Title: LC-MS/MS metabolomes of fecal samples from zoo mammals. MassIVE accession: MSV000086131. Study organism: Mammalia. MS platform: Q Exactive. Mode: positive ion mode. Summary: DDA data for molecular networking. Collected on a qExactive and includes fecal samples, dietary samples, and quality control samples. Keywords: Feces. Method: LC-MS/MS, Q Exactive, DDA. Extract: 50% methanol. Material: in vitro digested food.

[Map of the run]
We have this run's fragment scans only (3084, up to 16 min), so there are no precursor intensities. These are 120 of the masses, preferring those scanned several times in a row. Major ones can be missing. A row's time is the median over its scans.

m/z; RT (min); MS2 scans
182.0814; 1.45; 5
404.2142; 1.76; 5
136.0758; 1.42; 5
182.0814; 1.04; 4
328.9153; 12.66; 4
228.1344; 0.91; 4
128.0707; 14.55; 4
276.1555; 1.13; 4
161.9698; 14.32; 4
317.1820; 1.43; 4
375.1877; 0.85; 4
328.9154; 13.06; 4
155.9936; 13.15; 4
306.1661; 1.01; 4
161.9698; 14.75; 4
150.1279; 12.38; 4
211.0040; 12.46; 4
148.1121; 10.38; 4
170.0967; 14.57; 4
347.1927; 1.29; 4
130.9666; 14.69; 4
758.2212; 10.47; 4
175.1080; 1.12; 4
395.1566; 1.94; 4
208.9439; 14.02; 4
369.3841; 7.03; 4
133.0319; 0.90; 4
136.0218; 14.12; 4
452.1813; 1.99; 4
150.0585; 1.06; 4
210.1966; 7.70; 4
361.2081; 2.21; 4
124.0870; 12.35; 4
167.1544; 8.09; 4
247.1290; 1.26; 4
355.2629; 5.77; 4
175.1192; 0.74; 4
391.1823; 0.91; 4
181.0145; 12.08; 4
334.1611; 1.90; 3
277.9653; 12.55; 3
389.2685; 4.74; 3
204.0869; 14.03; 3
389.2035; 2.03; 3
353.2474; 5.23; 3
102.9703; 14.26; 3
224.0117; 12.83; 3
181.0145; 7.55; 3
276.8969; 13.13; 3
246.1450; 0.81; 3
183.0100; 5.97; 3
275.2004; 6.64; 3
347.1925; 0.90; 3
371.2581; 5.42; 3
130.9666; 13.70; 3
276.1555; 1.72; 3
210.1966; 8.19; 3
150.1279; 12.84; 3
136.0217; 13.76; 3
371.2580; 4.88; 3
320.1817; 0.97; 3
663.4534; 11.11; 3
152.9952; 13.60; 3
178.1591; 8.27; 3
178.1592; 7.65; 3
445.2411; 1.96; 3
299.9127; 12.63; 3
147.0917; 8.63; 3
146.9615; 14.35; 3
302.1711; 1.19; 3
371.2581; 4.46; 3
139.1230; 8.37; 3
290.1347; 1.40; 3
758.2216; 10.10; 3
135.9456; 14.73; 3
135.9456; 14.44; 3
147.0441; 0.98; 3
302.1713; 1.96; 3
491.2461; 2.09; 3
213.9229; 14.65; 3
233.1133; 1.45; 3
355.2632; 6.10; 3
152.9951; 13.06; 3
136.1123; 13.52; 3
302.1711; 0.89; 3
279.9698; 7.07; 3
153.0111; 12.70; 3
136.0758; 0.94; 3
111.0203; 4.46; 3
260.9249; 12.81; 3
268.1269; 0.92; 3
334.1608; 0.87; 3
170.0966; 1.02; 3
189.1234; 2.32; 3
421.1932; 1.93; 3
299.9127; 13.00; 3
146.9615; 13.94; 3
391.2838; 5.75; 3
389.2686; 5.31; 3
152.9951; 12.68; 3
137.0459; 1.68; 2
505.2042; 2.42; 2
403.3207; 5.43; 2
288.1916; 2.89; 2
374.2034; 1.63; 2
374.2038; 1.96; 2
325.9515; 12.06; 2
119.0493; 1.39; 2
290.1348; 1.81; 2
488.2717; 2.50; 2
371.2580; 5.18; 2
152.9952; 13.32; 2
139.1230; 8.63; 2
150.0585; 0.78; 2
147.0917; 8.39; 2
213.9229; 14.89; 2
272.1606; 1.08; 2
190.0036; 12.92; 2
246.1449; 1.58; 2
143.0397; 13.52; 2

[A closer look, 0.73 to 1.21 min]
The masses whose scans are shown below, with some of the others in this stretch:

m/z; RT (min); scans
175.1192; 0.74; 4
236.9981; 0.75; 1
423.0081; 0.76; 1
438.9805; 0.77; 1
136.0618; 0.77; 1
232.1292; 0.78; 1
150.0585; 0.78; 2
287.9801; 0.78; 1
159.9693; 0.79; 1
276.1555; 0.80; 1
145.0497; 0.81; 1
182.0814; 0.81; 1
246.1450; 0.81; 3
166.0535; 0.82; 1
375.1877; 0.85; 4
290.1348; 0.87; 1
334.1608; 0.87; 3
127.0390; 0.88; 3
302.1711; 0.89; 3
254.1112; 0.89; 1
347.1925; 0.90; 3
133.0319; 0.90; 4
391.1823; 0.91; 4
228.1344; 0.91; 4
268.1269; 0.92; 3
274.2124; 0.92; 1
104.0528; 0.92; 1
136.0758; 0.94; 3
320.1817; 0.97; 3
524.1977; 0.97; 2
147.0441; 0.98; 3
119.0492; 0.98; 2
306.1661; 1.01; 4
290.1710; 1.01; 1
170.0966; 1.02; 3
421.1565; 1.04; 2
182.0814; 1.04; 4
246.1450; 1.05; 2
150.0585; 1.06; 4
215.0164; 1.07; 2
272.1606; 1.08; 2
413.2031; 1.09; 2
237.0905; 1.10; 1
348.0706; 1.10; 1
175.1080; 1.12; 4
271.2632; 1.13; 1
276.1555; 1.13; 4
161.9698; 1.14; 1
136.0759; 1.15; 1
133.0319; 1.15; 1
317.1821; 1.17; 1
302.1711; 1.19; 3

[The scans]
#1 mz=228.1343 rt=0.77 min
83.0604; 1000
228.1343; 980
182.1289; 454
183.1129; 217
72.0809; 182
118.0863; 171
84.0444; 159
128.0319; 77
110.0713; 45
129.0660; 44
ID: Level 3: related to the [M+H]+ ion of Pyroglutamylvaline, CC(C)C(NC(=O)C1CCC(=O)N1)C(=O)O, with +HN -O (-0.9840 Da). Likely C10H17N3O3, observed as [M+H]+. Treat the relationship as a lead only.
Peak assignments:
  m/z 228.1343 precursor
  m/z 183.1129 C9H15N2O2+
  m/z 182.1289 C9H16N3O+
  m/z 129.0660 C5H9N2O2+
  m/z 118.0863 C5H12NO2+
  m/z 84.0444 C4H6NO+
  m/z 83.0604 C4H7N2+
  m/z 72.0809 C4H10N+

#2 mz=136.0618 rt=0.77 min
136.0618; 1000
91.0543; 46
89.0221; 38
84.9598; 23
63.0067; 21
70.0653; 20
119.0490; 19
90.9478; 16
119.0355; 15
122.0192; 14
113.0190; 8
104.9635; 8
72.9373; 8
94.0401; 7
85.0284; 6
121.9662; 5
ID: Tentative composition C5H6N5+.

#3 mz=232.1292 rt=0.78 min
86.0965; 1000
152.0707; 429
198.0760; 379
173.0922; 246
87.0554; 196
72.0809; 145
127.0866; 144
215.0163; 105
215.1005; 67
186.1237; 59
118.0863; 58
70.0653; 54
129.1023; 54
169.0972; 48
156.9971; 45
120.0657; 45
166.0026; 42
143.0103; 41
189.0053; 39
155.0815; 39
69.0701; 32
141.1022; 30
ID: Likely formula C9H17N3O4 ([M+H]+, ion C9H18N3O4+). Confidence 0.98. Likely class: Carboxylic acids and derivatives.
Ranked candidates for C9H17N3O4 [M+H]+:
  32% Asn-Val, CC(C)C(NC(=O)C(N)CC(N)=O)C(=O)O
  68% other
Peak assignments:
  m/z 186.1237 C8H16N3O2+
  m/z 173.0922 C7H13N2O3+
  m/z 169.0972 C8H13N2O2+
  m/z 152.0707 C8H10NO2+
  m/z 129.1023 C6H13N2O+
  m/z 127.0866 C6H11N2O+
  m/z 120.0657 C4H10NO3+
  m/z 118.0863 C5H12NO2+
  m/z 87.0554 C3H7N2O+
  m/z 86.0965 C5H12N+
  m/z 72.0809 C4H10N+
  m/z 70.0653 C4H8N+

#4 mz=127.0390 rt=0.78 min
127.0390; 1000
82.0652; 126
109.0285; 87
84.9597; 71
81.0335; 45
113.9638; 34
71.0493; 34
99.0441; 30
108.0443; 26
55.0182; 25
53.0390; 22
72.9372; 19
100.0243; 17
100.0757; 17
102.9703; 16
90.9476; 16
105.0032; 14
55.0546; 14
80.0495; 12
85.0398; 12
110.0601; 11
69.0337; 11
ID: Tentative composition C6H7O3+.

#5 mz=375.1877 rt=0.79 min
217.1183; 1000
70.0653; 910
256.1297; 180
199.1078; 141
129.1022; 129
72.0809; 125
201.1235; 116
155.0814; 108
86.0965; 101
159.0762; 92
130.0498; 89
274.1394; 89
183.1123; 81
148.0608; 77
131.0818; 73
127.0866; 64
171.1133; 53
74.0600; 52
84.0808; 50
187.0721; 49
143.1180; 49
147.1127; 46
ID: Likely formula C15H26N4O7 ([M+H]+, ion C15H27N4O7+). Confidence 0.99.
Peak assignments:
  m/z 274.1394 C11H20N3O5+
  m/z 256.1297 C11H18N3O4+
  m/z 217.1183 C9H17N2O4+
  m/z 201.1235 C9H17N2O3+
  m/z 199.1078 C9H15N2O3+
  m/z 187.0721 C7H11N2O4+
  m/z 183.1123 C9H15N2O2+
  m/z 171.1133 C8H15N2O2+
  m/z 159.0762 C6H11N2O3+
  m/z 155.0814 C7H11N2O2+
  m/z 148.0608 C5H10NO4+
  m/z 147.1127 C6H15N2O2+
  m/z 143.1180 C7H15N2O+
  m/z 131.0818 C5H11N2O2+
  m/z 130.0498 C5H8NO3+
  m/z 129.1022 C6H13N2O+
  m/z 127.0866 C6H11N2O+
  m/z 86.0965 C5H12N+
  m/z 84.0808 C5H10N+
  m/z 74.0600 C3H8NO+
  m/z 72.0809 C4H10N+
  m/z 70.0653 C4H8N+

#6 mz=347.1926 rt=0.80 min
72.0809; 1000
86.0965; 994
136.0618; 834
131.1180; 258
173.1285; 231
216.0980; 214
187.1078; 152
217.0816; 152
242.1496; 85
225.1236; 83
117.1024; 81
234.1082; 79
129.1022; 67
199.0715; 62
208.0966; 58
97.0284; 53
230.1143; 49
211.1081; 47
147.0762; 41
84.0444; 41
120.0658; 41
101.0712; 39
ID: Likely formula C14H26N4O6 ([M+H]+, ion C14H27N4O6+). Confidence 0.99.
Ranked candidates for C14H26N4O6 [M+H]+:
  10% Leu-Gln-Ser, CC(C)CC(N)C(=O)NC(CCC(N)=O)C(=O)NC(CO)C(=O)O
  4% Ile-Gln-Ser, CCC(C)C(N)C(=O)NC(CCC(N)=O)C(=O)NC(CO)C(=O)O
  86% other
Peak assignments:
  m/z 242.1496 C11H20N3O3+
  m/z 234.1082 C8H16N3O5+
  m/z 230.1143 C9H16N3O4+
  m/z 225.1236 C11H17N2O3+
  m/z 217.0816 C8H13N2O5+
  m/z 216.0980 C8H14N3O4+
  m/z 211.1081 C10H15N2O3+
  m/z 208.0966 C11H14NO3+
  m/z 199.0715 C8H11N2O4+
  m/z 187.1078 C8H15N2O3+
  m/z 173.1285 C8H17N2O2+
  m/z 147.0762 C5H11N2O3+
  m/z 131.1180 C6H15N2O+
  m/z 129.1022 C6H13N2O+
  m/z 120.0658 C4H10NO3+
  m/z 117.1024 C5H13N2O+
  m/z 97.0284 C5H5O2+
  m/z 86.0965 C5H12N+
  m/z 84.0444 C4H6NO+
  m/z 72.0809 C4H10N+

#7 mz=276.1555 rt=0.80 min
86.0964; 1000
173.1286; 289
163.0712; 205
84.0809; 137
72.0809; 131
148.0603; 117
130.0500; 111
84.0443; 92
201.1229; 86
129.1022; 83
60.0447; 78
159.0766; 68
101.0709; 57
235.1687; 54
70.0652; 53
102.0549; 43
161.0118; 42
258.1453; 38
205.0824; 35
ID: Likely formula C11H21N3O5 ([M+H]+, ion C11H22N3O5+). Confidence 0.99. Likely class: Polypeptides.
Peak assignments:
  m/z 201.1229 C9H17N2O3+
  m/z 173.1286 C8H17N2O2+
  m/z 163.0712 C5H11N2O4+
  m/z 159.0766 C6H11N2O3+
  m/z 148.0603 C5H10NO4+
  m/z 130.0500 C5H8NO3+
  m/z 129.1022 C6H13N2O+
  m/z 102.0549 C4H8NO2+
  m/z 101.0709 C4H9N2O+
  m/z 86.0964 C5H12N+
  m/z 84.0809 C5H10N+
  m/z 84.0443 C4H6NO+
  m/z 72.0809 C4H10N+
  m/z 70.0652 C4H8N+
  m/z 60.0447 C2H6NO+

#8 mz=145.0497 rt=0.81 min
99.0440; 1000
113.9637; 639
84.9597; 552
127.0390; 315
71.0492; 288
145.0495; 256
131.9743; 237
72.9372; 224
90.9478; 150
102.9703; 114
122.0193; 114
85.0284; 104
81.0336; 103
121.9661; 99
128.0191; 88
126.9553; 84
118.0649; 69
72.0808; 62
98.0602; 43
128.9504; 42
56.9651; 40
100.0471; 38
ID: The ion is C6H9O4+.

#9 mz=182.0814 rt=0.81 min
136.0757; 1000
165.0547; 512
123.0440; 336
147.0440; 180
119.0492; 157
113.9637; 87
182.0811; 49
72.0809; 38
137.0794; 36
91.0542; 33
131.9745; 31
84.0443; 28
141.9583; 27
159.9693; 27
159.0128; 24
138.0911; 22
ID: Putatively Tyrosine (C9H11NO3, [M+H]+): NC(Cc1ccc(O)cc1)C(=O)O A positional isomer or stereoisomer could give the same spectrum.
Peak assignments:
  m/z 182.0811 precursor
  m/z 165.0547 C9H9O3+
  m/z 147.0440 C9H7O2+
  m/z 136.0757 C8H10NO+
  m/z 123.0440 C7H7O2+
  m/z 119.0492 C8H7O+
  m/z 91.0542 C7H7+

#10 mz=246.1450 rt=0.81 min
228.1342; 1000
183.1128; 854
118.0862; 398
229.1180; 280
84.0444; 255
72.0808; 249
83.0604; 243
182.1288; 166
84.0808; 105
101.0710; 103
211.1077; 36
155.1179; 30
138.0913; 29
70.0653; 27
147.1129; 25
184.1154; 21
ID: Likely formula C10H19N3O4 ([M+H]+, ion C10H20N3O4+). Confidence 0.99.
Ranked candidates for C10H19N3O4 [M+H]+:
  44% Glutaminyl-Valine, CC(C)C(NC(=O)C(N)CCC(N)=O)C(=O)O
  56% other
Peak assignments:
  m/z 229.1180 C10H17N2O4+
  m/z 228.1342 C10H18N3O3+
  m/z 183.1128 C9H15N2O2+
  m/z 182.1288 C9H16N3O+
  m/z 118.0862 C5H12NO2+
  m/z 101.0710 C4H9N2O+
  m/z 84.0808 C5H10N+
  m/z 84.0444 C4H6NO+
  m/z 83.0604 C4H7N2+
  m/z 72.0808 C4H10N+

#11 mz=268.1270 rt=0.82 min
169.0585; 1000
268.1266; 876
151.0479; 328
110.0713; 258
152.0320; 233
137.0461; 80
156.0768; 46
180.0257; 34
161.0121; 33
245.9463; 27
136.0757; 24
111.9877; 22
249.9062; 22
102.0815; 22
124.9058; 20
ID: Likely formula C10H19N3O4 ([M+Na]+, ion C10H19N3NaO4+). Confidence 0.98.
Ranked candidates for C10H19N3O4 [M+Na]+:
  23% H-Val-Gln-OH, CC(C)C(N)C(=O)NC(CCC(N)=O)C(=O)O
  6% Glutaminyl-Valine, CC(C)C(NC(=O)C(N)CCC(N)=O)C(=O)O
  71% other
Peak assignments:
  m/z 268.1266 precursor
  m/z 169.0585 C5H10N2NaO3+
  m/z 156.0768 C6H10N3O2+
  m/z 152.0320 C5H7NNaO3+
  m/z 151.0479 C5H8N2NaO2+
  m/z 110.0713 C5H8N3+

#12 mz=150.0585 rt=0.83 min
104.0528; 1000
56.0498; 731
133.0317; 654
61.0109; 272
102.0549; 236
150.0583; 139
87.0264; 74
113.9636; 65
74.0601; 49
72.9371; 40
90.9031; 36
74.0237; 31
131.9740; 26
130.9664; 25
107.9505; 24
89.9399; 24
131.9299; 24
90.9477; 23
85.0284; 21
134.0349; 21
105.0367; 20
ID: [M+H]+ of Methionine (C5H11NO2S); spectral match. CSCCC(N)C(=O)O.
Peak assignments:
  m/z 150.0583 precursor
  m/z 133.0317 C5H9O2S+
  m/z 105.0367 C4H9OS+
  m/z 104.0528 C4H10NS+
  m/z 102.0549 C4H8NO2+
  m/z 87.0264 C4H7S+
  m/z 85.0284 C4H5O2+
  m/z 74.0601 C3H8NO+
  m/z 74.0237 C2H4NO2+
  m/z 61.0109 C2H5S+
  m/z 56.0498 C3H6N+

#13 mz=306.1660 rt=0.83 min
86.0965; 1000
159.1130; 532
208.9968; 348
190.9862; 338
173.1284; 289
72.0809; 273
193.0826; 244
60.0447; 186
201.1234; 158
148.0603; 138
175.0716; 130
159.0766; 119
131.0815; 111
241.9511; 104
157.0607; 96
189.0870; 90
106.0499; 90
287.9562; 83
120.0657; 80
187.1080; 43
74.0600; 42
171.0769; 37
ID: Likely formula C12H23N3O6 ([M+H]+, ion C12H24N3O6+). Confidence 1.00.
Peak assignments:
  m/z 201.1234 C9H17N2O3+
  m/z 193.0826 C6H13N2O5+
  m/z 189.0870 C7H13N2O4+
  m/z 187.1080 C8H15N2O3+
  m/z 175.0716 C6H11N2O4+
  m/z 173.1284 C8H17N2O2+
  m/z 159.1130 C7H15N2O2+
  m/z 159.0766 C6H11N2O3+
  m/z 157.0607 C6H9N2O3+
  m/z 148.0603 C5H10NO4+
  m/z 131.0815 C5H11N2O2+
  m/z 120.0657 C4H10NO3+
  m/z 106.0499 C3H8NO3+
  m/z 86.0965 C5H12N+
  m/z 74.0600 C3H8NO+
  m/z 72.0809 C4H10N+
  m/z 60.0447 C2H6NO+

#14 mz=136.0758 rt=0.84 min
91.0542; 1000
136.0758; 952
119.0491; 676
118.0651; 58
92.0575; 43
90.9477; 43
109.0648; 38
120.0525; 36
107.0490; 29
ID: The ion is C8H10NO+. Possibly formed in the source. Confidence 1.00.
Peak assignments:
  m/z 136.0758 precursor
  m/z 119.0491 C8H7O+
  m/z 118.0651 C8H8N+
  m/z 91.0542 C7H7+

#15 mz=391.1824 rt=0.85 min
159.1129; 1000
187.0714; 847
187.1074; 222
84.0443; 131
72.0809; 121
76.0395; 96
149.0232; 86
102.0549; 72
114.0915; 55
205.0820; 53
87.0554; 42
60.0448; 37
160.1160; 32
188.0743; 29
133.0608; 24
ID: Likely formula C15H26N4O8 ([M+H]+, ion C15H27N4O8+). Confidence 0.99. Likely class: Polypeptides.
Ranked candidates for C15H26N4O8 [M+H]+:
  18% CC(C)C(NC(=O)C(N)CO)C(=O)NC(CCC(=O)O)C(=O)NCC(=O)O (in silico)
  3% AS-I toxin, CC(C)C(NC(=O)C(N)CO)C(=O)NCC(=O)NC(CCC(=O)O)C(=O)O
  79% other
Peak assignments:
  m/z 205.0820 C7H13N2O5+
  m/z 187.1074 C8H15N2O3+
  m/z 187.0714 C7H11N2O4+
  m/z 159.1129 C7H15N2O2+
  m/z 149.0232 C8H5O3+
  m/z 114.0915 C6H12NO+
  m/z 102.0549 C4H8NO2+
  m/z 87.0554 C3H7N2O+
  m/z 84.0443 C4H6NO+
  m/z 76.0395 C2H6NO2+
  m/z 72.0809 C4H10N+

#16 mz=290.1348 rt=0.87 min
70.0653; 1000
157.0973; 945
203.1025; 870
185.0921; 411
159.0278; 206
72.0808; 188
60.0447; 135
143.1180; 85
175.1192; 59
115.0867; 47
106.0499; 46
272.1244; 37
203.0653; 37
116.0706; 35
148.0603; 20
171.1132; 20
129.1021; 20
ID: Likely formula C11H19N3O6 ([M+H]+, ion C11H20N3O6+). Confidence 1.00. Likely class: Polypeptides.
Ranked candidates for C11H19N3O6 [M+H]+:
  41% Ser-Pro-Ser, NC(CO)C(=O)N1CCCC1C(=O)NC(CO)C(=O)O
  3% Pro-Ser-Ser, O=C(O)C(CO)NC(=O)C(CO)NC(=O)C1CCCN1
  56% other
Peak assignments:
  m/z 203.1025 C8H15N2O4+
  m/z 185.0921 C8H13N2O3+
  m/z 159.0278 C4H5N3O4+•
  m/z 157.0973 C7H13N2O2+
  m/z 143.1180 C7H15N2O+
  m/z 115.0867 C5H11N2O+
  m/z 106.0499 C3H8NO3+
  m/z 72.0808 C4H10N+
  m/z 70.0653 C4H8N+
  m/z 60.0447 C2H6NO+

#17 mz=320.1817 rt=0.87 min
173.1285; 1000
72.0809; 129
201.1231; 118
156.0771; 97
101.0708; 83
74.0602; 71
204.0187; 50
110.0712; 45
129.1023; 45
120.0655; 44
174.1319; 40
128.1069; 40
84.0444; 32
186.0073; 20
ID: Likely formula C13H25N3O6 ([M+H]+, ion C13H26N3O6+). Confidence 0.97.
Ranked candidates for C13H25N3O6 [M+H]+:
  46% Thr-Val-Thr, CC(C)C(NC(=O)C(N)C(C)O)C(=O)NC(C(=O)O)C(C)O
  54% other
Peak assignments:
  m/z 201.1231 C9H17N2O3+
  m/z 173.1285 C8H17N2O2+
  m/z 156.0771 C6H10N3O2+
  m/z 129.1023 C6H13N2O+
  m/z 120.0655 C4H10NO3+
  m/z 110.0712 C5H8N3+
  m/z 101.0708 C4H9N2O+
  m/z 74.0602 C3H8NO+
  m/z 72.0809 C4H10N+

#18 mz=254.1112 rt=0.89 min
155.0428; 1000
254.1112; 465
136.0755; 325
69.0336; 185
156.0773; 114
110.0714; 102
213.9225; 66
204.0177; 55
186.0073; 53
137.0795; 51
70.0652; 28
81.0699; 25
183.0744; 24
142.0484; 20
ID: Likely formula C9H17N3O4 ([M+Na]+, ion C9H17N3NaO4+). Confidence 0.96. Likely class: Carboxylic acids and derivatives.
Ranked candidates for C9H17N3O4 [M+Na]+:
  18% H-Val-Asn-OH, CC(C)C(N)C(=O)NC(CC(N)=O)C(=O)O
  82% other
Peak assignments:
  m/z 254.1112 precursor
  m/z 156.0773 C6H10N3O2+
  m/z 155.0428 C4H8N2NaO3+
  m/z 136.0755 C8H10NO+
  m/z 110.0714 C5H8N3+
  m/z 69.0336 C4H5O+

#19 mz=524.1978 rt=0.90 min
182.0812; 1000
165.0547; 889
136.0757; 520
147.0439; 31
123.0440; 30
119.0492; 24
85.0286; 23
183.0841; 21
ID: Precursor ion composition C21H34NO14+; no structure assigned.
Peak assignments:
  m/z 182.0812 C9H12NO3+
  m/z 165.0547 C9H9O3+

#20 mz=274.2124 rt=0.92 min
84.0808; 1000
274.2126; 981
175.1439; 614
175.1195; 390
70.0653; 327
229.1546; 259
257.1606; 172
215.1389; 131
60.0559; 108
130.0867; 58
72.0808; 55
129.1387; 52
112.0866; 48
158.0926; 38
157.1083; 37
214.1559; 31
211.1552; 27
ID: Likely formula C13H27N3O3 ([M+H]+, ion C13H28N3O3+). This scan alone may not settle the call. Confidence 0.87.
Ranked candidates for C13H27N3O3 [M+H]+:
  18% CC(C)C(NC(=O)C(N)CCCCN(C)C)C(=O)O (in silico)
  82% other
Peak assignments:
  m/z 274.2126 precursor
  m/z 229.1546 C11H21N2O3+
  m/z 215.1389 C10H19N2O3+
  m/z 175.1439 C8H19N2O2+
  m/z 130.0867 C6H12NO2+
  m/z 129.1387 C7H17N2+
  m/z 112.0866 C5H10N3+
  m/z 84.0808 C5H10N+
  m/z 72.0808 C4H10N+
  m/z 70.0653 C4H8N+

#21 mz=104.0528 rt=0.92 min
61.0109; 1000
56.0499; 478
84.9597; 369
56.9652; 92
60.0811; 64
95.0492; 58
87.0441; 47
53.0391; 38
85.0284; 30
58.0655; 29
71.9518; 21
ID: The ion is C4H10NS+. Possibly formed in the source. Confidence 1.00.
Peak assignments:
  m/z 61.0109 C2H5S+
  m/z 60.0811 C3H10N+
  m/z 56.0499 C3H6N+

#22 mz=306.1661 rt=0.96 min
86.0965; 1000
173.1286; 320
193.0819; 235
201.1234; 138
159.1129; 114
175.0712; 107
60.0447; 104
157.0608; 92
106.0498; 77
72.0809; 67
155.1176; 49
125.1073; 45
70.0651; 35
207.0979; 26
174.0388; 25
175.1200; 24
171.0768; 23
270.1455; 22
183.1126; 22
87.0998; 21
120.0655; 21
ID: Tentatively Leu-Ser-Ser, CC(C)CC(N)C(=O)NC(CO)C(=O)NC(CO)C(=O)O or a related isomer (C12H23N3O6, [M+H]+). Confidence 0.51. Likely class: Polypeptides.
Ranked candidates for C12H23N3O6 [M+H]+:
  39% Leu-Ser-Ser, CC(C)CC(N)C(=O)NC(CO)C(=O)NC(CO)C(=O)O
  8% Ile-Ser-Ser, CCC(C)C(N)C(=O)NC(CO)C(=O)NC(CO)C(=O)O
  53% other
Peak assignments:
  m/z 201.1234 C9H17N2O3+
  m/z 193.0819 C6H13N2O5+
  m/z 175.0712 C6H11N2O4+
  m/z 173.1286 C8H17N2O2+
  m/z 159.1129 C7H15N2O2+
  m/z 157.0608 C6H9N2O3+
  m/z 155.1176 C8H15N2O+
  m/z 125.1073 C7H13N2+
  m/z 106.0498 C3H8NO3+
  m/z 86.0965 C5H12N+
  m/z 72.0809 C4H10N+
  m/z 60.0447 C2H6NO+

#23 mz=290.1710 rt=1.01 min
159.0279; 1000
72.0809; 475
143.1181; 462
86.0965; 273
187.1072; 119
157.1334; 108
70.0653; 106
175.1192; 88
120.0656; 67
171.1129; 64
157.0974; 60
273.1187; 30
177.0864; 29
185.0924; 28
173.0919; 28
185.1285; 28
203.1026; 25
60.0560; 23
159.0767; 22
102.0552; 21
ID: Likely formula C12H23N3O5 ([M+H]+, ion C12H24N3O5+). Confidence 0.99.
Ranked candidates for C12H23N3O5 [M+H]+:
  12% Val-Ala-Thr, CC(NC(=O)C(N)C(C)C)C(=O)NC(C(=O)O)C(C)O
  88% other
Peak assignments:
  m/z 187.1072 C8H15N2O3+
  m/z 171.1129 C8H15N2O2+
  m/z 159.0279 C6H7O5+
  m/z 157.1334 C8H17N2O+
  m/z 157.0974 C7H13N2O2+
  m/z 143.1181 C7H15N2O+
  m/z 120.0656 C4H10NO3+
  m/z 86.0965 C5H12N+
  m/z 72.0809 C4H10N+
  m/z 70.0653 C4H8N+

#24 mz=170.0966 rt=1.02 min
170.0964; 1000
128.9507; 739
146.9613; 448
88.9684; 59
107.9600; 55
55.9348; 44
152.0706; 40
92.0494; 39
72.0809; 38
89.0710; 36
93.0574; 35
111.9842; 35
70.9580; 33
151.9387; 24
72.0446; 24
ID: Tentative composition C12H12N+. Some main peaks are unassigned, so the spectrum may be mixed.

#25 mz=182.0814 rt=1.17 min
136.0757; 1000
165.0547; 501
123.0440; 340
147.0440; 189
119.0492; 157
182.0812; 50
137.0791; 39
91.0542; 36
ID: Level 2: Tyrosine | C9H11NO3 | [M+H]+ | NC(Cc1ccc(O)cc1)C(=O)O Regioisomers cannot be ruled out by MS2.
Peak assignments:
  m/z 182.0812 precursor
  m/z 165.0547 C9H9O3+
  m/z 147.0440 C9H7O2+
  m/z 136.0757 C8H10NO+
  m/z 123.0440 C7H7O2+
  m/z 119.0492 C8H7O+
  m/z 91.0542 C7H7+

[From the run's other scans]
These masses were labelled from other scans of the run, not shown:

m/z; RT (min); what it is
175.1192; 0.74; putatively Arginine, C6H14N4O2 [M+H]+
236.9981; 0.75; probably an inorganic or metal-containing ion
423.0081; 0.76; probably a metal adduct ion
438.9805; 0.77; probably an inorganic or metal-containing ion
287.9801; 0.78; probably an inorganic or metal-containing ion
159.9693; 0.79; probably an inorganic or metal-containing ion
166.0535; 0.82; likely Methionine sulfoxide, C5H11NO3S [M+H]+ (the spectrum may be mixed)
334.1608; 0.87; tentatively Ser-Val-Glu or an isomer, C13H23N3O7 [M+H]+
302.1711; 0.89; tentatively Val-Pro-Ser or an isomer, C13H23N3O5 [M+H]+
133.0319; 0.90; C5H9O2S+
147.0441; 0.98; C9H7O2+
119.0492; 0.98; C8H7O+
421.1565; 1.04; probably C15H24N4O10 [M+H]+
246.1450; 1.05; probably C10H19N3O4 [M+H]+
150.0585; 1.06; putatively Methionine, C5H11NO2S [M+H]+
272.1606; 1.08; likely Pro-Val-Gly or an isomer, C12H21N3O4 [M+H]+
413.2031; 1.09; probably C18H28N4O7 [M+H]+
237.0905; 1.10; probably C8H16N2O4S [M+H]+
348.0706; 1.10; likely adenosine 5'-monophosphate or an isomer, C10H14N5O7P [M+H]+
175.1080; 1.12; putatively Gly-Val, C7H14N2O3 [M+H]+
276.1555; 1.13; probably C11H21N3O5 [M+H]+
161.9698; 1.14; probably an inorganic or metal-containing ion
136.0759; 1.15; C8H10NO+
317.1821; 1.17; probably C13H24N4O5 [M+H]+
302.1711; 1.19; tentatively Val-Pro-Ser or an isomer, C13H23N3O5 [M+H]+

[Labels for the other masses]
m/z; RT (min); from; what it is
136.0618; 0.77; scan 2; tentatively C5H6N5+
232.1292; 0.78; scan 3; probably C9H17N3O4 [M+H]+
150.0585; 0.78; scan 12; putatively Methionine, C5H11NO2S [M+H]+
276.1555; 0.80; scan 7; probably C11H21N3O5 [M+H]+
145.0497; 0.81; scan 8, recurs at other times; probably C6H9O4+ (perhaps background, or a peak's tail)
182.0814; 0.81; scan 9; putatively Tyrosine, C9H11NO3 [M+H]+
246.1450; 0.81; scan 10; probably C10H19N3O4 [M+H]+
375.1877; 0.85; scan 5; probably C15H26N4O7 [M+H]+
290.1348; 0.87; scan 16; probably C11H19N3O6 [M+H]+
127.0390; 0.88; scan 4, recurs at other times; tentatively C6H7O3+ (perhaps background, or a peak's tail)
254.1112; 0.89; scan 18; probably C9H17N3O4 [M+Na]+
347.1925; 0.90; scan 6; probably C14H26N4O6 [M+H]+
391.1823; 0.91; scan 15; probably C15H26N4O8 [M+H]+
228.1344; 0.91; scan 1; probably C10H17N3O3 [M+H]+
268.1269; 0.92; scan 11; probably C10H19N3O4 [M+Na]+
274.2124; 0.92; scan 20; probably C13H27N3O3 [M+H]+
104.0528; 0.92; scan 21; C4H10NS+
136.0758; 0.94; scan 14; C8H10NO+
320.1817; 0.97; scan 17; probably C13H25N3O6 [M+H]+
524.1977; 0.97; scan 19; C21H34NO14+
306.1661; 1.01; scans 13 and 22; tentatively Leu-Ser-Ser or an isomer, C12H23N3O6 [M+H]+
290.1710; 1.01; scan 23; probably C12H23N3O5 [M+H]+
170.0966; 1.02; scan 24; tentatively C12H12N+ (the spectrum may be mixed)
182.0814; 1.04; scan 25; putatively Tyrosine, C9H11NO3 [M+H]+
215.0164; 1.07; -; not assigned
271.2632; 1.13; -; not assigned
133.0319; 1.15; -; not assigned